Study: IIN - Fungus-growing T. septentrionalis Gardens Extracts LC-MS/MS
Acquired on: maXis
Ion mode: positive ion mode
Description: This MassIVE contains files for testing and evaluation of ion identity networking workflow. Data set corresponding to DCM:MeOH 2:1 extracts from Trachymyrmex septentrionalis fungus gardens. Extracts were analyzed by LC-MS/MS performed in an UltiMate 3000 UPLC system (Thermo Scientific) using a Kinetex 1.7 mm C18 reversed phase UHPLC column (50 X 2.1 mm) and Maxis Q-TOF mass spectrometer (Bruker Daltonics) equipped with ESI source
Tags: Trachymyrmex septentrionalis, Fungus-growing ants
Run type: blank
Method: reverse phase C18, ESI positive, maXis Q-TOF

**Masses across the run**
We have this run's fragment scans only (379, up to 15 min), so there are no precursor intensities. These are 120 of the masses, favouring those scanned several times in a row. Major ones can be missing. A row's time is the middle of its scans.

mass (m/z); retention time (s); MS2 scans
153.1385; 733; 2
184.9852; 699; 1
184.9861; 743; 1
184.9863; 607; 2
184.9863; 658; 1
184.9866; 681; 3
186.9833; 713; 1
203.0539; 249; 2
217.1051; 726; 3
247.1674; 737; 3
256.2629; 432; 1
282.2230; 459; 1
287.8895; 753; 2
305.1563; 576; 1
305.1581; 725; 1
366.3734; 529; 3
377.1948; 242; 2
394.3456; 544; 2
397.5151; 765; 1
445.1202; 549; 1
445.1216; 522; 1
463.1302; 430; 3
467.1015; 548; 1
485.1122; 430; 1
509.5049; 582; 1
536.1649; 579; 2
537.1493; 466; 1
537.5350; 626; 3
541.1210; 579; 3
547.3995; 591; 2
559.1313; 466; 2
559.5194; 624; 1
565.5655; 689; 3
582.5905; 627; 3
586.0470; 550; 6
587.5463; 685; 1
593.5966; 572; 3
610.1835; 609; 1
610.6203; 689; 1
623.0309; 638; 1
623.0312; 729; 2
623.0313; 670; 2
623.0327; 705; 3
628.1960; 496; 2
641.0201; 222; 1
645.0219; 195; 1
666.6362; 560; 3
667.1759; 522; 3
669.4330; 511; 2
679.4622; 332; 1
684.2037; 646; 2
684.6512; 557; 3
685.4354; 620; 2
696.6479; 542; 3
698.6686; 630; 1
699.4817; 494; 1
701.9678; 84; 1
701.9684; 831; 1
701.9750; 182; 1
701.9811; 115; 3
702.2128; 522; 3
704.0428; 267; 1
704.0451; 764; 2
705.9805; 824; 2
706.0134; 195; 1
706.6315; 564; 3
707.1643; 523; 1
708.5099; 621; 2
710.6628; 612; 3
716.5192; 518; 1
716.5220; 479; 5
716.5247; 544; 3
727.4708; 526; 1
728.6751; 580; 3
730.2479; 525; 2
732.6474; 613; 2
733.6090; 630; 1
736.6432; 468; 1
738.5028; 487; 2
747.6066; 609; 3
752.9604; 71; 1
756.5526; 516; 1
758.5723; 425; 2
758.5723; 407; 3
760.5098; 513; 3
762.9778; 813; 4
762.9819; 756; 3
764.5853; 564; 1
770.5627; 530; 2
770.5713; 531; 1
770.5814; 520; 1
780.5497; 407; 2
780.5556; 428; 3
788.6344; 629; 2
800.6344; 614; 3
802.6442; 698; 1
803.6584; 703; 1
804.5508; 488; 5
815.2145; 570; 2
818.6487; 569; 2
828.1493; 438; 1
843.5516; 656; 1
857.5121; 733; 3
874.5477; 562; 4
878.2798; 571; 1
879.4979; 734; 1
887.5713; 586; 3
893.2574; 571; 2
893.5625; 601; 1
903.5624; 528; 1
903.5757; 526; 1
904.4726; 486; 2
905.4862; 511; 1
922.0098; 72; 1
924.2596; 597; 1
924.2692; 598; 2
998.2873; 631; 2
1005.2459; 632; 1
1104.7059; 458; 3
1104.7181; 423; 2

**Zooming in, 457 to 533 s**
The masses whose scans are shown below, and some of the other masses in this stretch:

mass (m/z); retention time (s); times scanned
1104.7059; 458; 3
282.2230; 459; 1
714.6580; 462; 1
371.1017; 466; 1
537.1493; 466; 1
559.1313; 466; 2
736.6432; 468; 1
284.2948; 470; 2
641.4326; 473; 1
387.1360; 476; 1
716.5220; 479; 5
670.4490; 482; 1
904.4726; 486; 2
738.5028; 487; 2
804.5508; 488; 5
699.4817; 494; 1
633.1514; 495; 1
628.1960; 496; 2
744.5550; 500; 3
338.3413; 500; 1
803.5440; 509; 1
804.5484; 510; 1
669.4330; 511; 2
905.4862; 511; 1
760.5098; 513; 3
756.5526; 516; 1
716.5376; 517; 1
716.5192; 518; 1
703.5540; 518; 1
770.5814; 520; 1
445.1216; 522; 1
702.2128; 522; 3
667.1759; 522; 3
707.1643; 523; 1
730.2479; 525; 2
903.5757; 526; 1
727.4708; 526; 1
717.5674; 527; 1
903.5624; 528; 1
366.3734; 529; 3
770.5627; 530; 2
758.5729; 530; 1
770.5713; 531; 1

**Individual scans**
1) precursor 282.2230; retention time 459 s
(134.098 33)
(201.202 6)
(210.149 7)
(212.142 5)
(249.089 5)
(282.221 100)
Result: Likely formula C20H27N ([M+H]+, ion C20H28N+). A better scan would help confirm this.
Fragment ions:
- 282.221 C20H28N+ precursor
- 212.142 C15H18N+ (C5H10 lost)
- 134.098 C9H12N+ (C11H16 lost)
Candidates for C20H27N [M+H]+, with the chance of each:
- N-phenyl-4-(2,4,4-trimethylpentan-2-yl)aniline, CC(C)(C)CC(C)(C)c1ccc(Nc2ccccc2)cc1 (0.46)
- DBDPA, CC(C)(C)c1ccc(Nc2ccc(C(C)(C)C)cc2)cc1 (0.08)
- 4-(2-methylheptan-2-yl)-N-phenylaniline, CCCCCC(C)(C)c1ccc(Nc2ccccc2)cc1 (0.05)
- something else (0.41)

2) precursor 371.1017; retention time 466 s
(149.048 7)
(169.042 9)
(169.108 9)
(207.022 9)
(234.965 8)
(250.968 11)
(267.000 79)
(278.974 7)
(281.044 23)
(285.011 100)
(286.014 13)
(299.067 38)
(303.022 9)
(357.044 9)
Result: Reads as siloxane background ion. A better scan would help confirm this.

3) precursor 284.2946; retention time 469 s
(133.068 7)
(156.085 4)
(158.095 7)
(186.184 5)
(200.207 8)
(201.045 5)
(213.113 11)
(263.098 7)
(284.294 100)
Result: Tentative composition C18H38NO+.

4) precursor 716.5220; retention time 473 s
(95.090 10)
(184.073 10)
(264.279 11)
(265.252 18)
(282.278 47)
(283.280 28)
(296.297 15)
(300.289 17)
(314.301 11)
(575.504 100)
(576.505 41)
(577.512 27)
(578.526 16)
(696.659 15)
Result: The ion is C39H75NO8P+.
Fragment ions:
- 575.504 C37H67O4+ (C2H8NO4P lost)
- 300.289 C18H38NO2+
- 282.278 C18H36NO+
- 265.252 C18H33O+
- 184.073 C5H15NO4P+

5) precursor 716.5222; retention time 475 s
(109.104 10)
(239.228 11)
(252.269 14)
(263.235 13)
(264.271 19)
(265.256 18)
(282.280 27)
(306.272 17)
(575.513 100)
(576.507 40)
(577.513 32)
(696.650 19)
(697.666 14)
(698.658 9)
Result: The ion is C39H75NO8P+.
Fragment ions:
- 576.507 C33H71NO4P+ (C6H4O4 lost)
- 575.513 C34H72O4P+ (C5H3NO4 lost)
- 282.280 C18H36NO+
- 263.235 C18H31O+
- 252.269 C17H34N+

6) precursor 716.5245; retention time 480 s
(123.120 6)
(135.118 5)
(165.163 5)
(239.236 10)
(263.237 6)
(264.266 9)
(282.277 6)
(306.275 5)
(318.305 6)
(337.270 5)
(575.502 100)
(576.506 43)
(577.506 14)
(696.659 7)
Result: Fragments are those of a phosphatidylethanolamine. Mass fits PE 34:2, C39H74NO8P, as [M+H]+. Only the total of carbons and double bonds is known.
Fragment ions:
- 575.502 C37H67O4+ (C2H8NO4P lost)
- 282.277 C18H36NO+
- 264.266 C18H34N+
- 263.237 C18H31O+
- 239.236 C16H31O+
- 165.163 C12H21+
- 135.118 C10H15+

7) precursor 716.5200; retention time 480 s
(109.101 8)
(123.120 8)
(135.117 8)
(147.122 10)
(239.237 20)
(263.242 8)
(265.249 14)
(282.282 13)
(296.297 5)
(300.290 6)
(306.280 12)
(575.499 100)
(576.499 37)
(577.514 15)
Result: [M+H]+ of PE 34:2, C39H74NO8P (rule-based lipid annotation).
Fragment ions:
- 576.499 C36H66NO4+ (C3H9O4P lost)
- 575.499 C37H67O4+ (C2H8NO4P lost)
- 306.280 C20H36NO+
- 300.290 C18H38NO2+
- 296.297 C19H38NO+
- 239.237 C16H31O+
- 135.117 C10H15+
- 109.101 C8H13+

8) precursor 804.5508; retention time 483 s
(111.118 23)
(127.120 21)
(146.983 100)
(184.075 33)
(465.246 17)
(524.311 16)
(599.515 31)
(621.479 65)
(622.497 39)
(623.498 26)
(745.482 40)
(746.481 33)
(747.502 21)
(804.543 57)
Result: Mass differences fit C3H9N to 745.482. Low-mass fragments fit 111.118 C8H15+. No confident formula. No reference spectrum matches.

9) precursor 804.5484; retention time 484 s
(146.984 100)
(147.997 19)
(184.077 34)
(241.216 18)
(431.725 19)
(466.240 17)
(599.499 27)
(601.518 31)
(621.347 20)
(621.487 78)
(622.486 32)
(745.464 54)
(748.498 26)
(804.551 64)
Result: Tentative composition C46H79NO8P+.
Fragment ions:
- 804.551 C46H79NO8P+ precursor
- 601.518 C39H69O4+
- 241.216 C15H29O2+
- 184.077 C12H10NO+
- 146.984 C4H4O4P+

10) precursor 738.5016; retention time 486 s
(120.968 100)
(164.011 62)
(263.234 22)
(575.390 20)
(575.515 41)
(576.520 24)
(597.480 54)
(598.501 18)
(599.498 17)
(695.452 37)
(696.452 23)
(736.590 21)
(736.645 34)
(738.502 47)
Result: Tentative composition C39H74NNaO8P+.
Fragment ions:
- 738.502 C39H74NNaO8P+ precursor
- 696.452 C36H68NNaO8P+ (C3H6 lost)
- 599.498 C37H68NaO4+ (C2H6NO4P lost)
- 575.515 C34H72O4P+ (C5H2NNaO4 lost)
- 263.234 C16H32NaO+
- 120.968 C2H2O4P+

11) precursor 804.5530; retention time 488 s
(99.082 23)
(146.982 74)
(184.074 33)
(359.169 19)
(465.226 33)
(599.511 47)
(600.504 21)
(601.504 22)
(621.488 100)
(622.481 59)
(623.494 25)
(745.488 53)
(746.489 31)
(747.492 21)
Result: Likely formula C44H80NO8P ([M+Na]+, ion C44H80NNaO8P+).
Fragment ions:
- 747.492 C41H73NaO8P+ (C3H7N lost)
- 146.982 C2H5NaO4P+

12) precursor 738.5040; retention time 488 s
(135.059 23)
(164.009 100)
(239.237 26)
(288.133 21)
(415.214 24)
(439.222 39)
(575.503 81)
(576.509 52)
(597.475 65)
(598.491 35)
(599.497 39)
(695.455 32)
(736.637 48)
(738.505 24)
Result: Probably PE 34:2, C39H74NO8P, as [M+Na]+.
Fragment ions:
- 738.505 C39H74NNaO8P+ precursor
- 439.222 C21H37NaO6P+
- 288.133 C11H24NNaO4P+
- 239.237 C16H31O+

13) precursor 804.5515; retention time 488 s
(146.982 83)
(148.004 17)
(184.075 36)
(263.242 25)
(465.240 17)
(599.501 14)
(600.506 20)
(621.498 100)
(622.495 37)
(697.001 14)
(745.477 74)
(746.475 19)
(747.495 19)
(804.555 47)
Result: Tentatively the lipid PC O-36:5;O (C44H80NO8P, [M+Na]+).
Fragment ions:
- 804.555 C44H80NNaO8P+ precursor
- 747.495 C41H73NaO8P+ (C3H7N lost)
- 746.475 C40H70NNaO8P+ (C4H10 lost)
- 745.477 C41H71NaO8P+ (C3H9N lost)
- 146.982 C2H5NaO4P+

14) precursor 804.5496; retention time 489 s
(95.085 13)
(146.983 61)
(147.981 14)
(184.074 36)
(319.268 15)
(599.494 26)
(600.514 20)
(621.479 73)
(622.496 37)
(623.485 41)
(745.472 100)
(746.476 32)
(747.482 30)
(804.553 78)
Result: Tentatively the lipid PC 36:4 (C44H80NO8P, [M+Na]+).
Fragment ions:
- 804.553 C44H80NNaO8P+ precursor
- 745.472 C41H71NaO8P+ (C3H9N lost)
- 147.981 C3H3NO4P+
- 146.983 C4H4O4P+
- 95.085 C7H11+

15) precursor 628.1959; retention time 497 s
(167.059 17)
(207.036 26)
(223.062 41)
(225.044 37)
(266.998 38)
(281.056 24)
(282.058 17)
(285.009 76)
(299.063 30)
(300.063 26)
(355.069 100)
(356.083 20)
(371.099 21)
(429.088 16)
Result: Reads as siloxane background ion. A better scan would help confirm this.

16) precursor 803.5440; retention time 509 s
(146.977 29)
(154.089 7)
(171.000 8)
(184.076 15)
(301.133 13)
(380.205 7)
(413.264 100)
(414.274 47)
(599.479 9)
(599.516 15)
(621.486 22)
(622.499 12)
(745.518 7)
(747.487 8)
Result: Tentative composition C48H76NaO8+.
Fragment ions:
- 413.264 C24H38NaO4+

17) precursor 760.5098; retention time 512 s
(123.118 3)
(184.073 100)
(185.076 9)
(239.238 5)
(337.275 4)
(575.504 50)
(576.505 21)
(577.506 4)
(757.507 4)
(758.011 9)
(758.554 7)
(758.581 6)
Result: [M+H]+ of PS 34:2, C40H74NO10P (rule-based lipid annotation).
Fragment ions:
- 575.504 C37H67O4+ (C3H8NO6P lost)
- 337.275 C21H37O3+
- 239.238 C16H31O+

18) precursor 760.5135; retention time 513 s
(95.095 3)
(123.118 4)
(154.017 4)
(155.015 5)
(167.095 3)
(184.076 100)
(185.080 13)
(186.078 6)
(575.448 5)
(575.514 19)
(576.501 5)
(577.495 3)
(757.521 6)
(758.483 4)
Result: Likely formula C40H74NO10P ([M+H]+, ion C40H75NO10P+).
Fragment ions:
- 576.501 C36H66NO4+ (C4H9O6P lost)
- 575.514 C34H72O4P+ (C6H3NO6 lost)
- 184.076 C12H10NO+

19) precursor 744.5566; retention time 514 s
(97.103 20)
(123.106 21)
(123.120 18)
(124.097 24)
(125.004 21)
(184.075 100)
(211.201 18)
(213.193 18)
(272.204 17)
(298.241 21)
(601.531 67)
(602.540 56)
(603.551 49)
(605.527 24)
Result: Tentative composition C41H79NO8P+.
Fragment ions:
- 605.527 C35H74O5P+ (C6H5NO3 lost)
- 601.531 C36H74O4P+ (C5H5NO4 lost)

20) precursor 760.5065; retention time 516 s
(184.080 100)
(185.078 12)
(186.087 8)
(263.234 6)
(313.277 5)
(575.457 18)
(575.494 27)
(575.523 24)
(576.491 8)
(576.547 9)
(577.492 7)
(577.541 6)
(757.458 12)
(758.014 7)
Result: Tentatively the lipid PS 34:2 (C40H74NO10P, [M+H]+). A better scan would help confirm this.
Fragment ions:
- 577.492 C33H70O5P+ (C7H5NO5 lost)
- 575.523 C34H71O6+ (C6H4NO4P lost)
- 575.457 C36H64O3P+ (C4H11NO7 lost)
- 184.080 C5H14NO6+

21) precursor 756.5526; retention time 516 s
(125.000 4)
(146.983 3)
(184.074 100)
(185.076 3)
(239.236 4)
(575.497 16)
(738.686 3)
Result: Likely formula C42H78NO8P ([M+H]+, ion C42H79NO8P+). Likely class: Glycerophospholipids.
Fragment ions:
- 184.074 C5H15NO4P+
- 125.000 C2H6O4P+

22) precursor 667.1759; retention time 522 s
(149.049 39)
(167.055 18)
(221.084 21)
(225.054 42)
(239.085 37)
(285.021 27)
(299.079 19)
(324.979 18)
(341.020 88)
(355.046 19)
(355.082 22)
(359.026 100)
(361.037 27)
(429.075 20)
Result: Reads as siloxane background ion. A better scan would help confirm this.

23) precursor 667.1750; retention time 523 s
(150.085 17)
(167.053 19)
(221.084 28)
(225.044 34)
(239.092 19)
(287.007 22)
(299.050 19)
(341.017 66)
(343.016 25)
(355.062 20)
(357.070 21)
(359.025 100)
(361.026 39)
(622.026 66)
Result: Reads as siloxane background ion. A better scan would help confirm this.

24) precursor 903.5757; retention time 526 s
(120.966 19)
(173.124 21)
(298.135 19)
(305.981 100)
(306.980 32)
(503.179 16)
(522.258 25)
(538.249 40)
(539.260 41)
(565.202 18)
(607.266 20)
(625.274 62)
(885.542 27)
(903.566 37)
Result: Tentative composition C47H85NO13P+. What was isolated is the M+1 isotope of that ion.

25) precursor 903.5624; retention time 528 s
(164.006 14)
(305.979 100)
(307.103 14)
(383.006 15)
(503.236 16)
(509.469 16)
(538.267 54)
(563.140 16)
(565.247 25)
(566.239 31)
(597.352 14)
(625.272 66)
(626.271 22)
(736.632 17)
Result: Tentative composition C55H75N4O7+. A better scan would help confirm this.
Fragment ions:
- 565.247 C33H33N4O5+
- 538.267 C33H36N3O4+
- 503.236 C33H31N2O3+
- 307.103 C13H15N4O5+
Candidates for C55H74N4O7 [M+H]+, with the chance of each:
- C=Cc1c(C)c2cc3nc(c4c5nc(cc6[nH]c(cc1[nH]2)c(C)c6CC)C(C)=C5C(=O)OC4(O)C(=O)OC)C(CCC(=O)OCC=C(C)CCCC(C)CCCC(C)CCCC(C)C)C3C (0.09)
- C=Cc1c(C)c2cc3nc(c4c5nc(cc6[nH]c(cc1[nH]2)c(C)c6CC)C(C)=C5C1(O)OOC41C(=O)OC)C(CCC(=O)OCC=C(C)CCCC(C)CCCC(C)CCCC(C)C)C3C (0.03)
- something else (0.88)

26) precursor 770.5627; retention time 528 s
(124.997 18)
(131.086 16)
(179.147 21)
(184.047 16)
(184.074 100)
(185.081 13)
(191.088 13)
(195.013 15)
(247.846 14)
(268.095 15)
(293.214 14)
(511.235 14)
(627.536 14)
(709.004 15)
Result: Tentative composition C43H81NO8P+.
Fragment ions:
- 627.536 C41H71O4+
- 185.081 C9H13O4+
- 131.086 C10H11+

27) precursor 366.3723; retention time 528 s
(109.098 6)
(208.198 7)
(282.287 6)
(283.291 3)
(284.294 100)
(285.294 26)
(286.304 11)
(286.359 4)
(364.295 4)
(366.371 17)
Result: [M+H]+ of C24H47NO; probably N-cyclohexyloctadecanamide, CCCCCCCCCCCCCCCCCC(=O)NC1CCCCC1 or a near isomer. A better scan would help confirm this.
Fragment ions:
- 366.371 C24H48NO+ precursor
- 284.294 C18H38NO+ (C6H10 lost)

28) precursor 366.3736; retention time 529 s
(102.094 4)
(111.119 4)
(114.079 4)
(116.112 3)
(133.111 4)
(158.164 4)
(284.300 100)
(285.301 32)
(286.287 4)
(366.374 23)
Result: The ion is C24H48NO+. A better scan would help confirm this. Some main peaks are unassigned, so the spectrum may be mixed.

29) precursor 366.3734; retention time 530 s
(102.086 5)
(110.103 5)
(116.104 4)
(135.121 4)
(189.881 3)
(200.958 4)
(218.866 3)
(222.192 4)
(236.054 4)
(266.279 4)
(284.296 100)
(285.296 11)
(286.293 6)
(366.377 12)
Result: Tentative composition C24H48NO+. A better scan would help confirm this.
Fragment ions:
- 366.377 C24H48NO+ precursor
- 284.296 C18H38NO+ (C6H10 lost)
Candidates for C24H47NO [M+H]+, with the chance of each:
- N-cyclohexyloctadecanamide, CCCCCCCCCCCCCCCCCC(=O)NC1CCCCC1 (0.18)
- N-cyclohexyl-7-ethyl-2-pentylundecanamide, CCCCCC(CCCCC(CC)CCCC)C(=O)NC1CCCCC1 (0.03)
- N-(3-ethylcyclobutyl)octadecanamide, CCCCCCCCCCCCCCCCCC(=O)NC1CC(CC)C1 (0.03)
- something else (0.76)

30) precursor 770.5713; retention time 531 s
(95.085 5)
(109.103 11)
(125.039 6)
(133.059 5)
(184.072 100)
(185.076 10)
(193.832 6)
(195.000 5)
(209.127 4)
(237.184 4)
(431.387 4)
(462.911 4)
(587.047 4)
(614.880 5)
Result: Tentative composition C43H81NO8P+. Likely class: Glycerophospholipids.
Fragment ions:
- 431.387 C29H51O2+
- 237.184 C15H25O2+
- 184.072 C5H15NO4P+
- 95.085 C7H11+

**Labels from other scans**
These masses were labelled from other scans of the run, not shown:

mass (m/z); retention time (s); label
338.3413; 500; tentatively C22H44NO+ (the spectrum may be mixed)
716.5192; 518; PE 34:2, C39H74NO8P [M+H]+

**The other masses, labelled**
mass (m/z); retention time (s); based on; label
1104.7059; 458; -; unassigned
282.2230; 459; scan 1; probably C20H27N [M+H]+
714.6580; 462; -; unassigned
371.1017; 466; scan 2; probably a siloxane background ion
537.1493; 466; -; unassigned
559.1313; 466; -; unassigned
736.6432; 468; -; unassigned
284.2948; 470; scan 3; tentatively C18H38NO+
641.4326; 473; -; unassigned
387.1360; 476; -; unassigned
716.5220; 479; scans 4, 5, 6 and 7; PE 34:2, C39H74NO8P [M+H]+
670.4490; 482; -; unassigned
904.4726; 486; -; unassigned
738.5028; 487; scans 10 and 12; likely PE 34:2, C39H74NO8P [M+Na]+
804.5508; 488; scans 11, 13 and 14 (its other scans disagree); tentatively PC O-36:5;O, C44H80NO8P [M+Na]+
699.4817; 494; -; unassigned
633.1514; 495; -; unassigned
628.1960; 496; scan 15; probably a siloxane background ion
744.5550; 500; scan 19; tentatively C41H79NO8P+
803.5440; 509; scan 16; tentatively C48H76NaO8+
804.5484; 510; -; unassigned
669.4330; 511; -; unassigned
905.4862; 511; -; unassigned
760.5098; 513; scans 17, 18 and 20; PS 34:2, C40H74NO10P [M+H]+
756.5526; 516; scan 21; probably C42H78NO8P [M+H]+
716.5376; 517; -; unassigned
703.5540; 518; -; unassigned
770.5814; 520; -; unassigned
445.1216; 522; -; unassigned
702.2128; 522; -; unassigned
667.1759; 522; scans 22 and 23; probably a siloxane background ion
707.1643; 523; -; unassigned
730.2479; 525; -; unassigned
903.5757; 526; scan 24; perhaps an isotope peak of C47H85NO13P+
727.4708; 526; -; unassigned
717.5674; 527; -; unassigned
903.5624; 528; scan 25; tentatively C55H75N4O7+
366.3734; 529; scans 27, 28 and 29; likely N-cyclohexyloctadecanamide or an isomer, C24H47NO [M+H]+, usually a lab contaminant
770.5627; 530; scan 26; tentatively C43H81NO8P+
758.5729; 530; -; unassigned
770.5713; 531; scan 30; tentatively C43H81NO8P+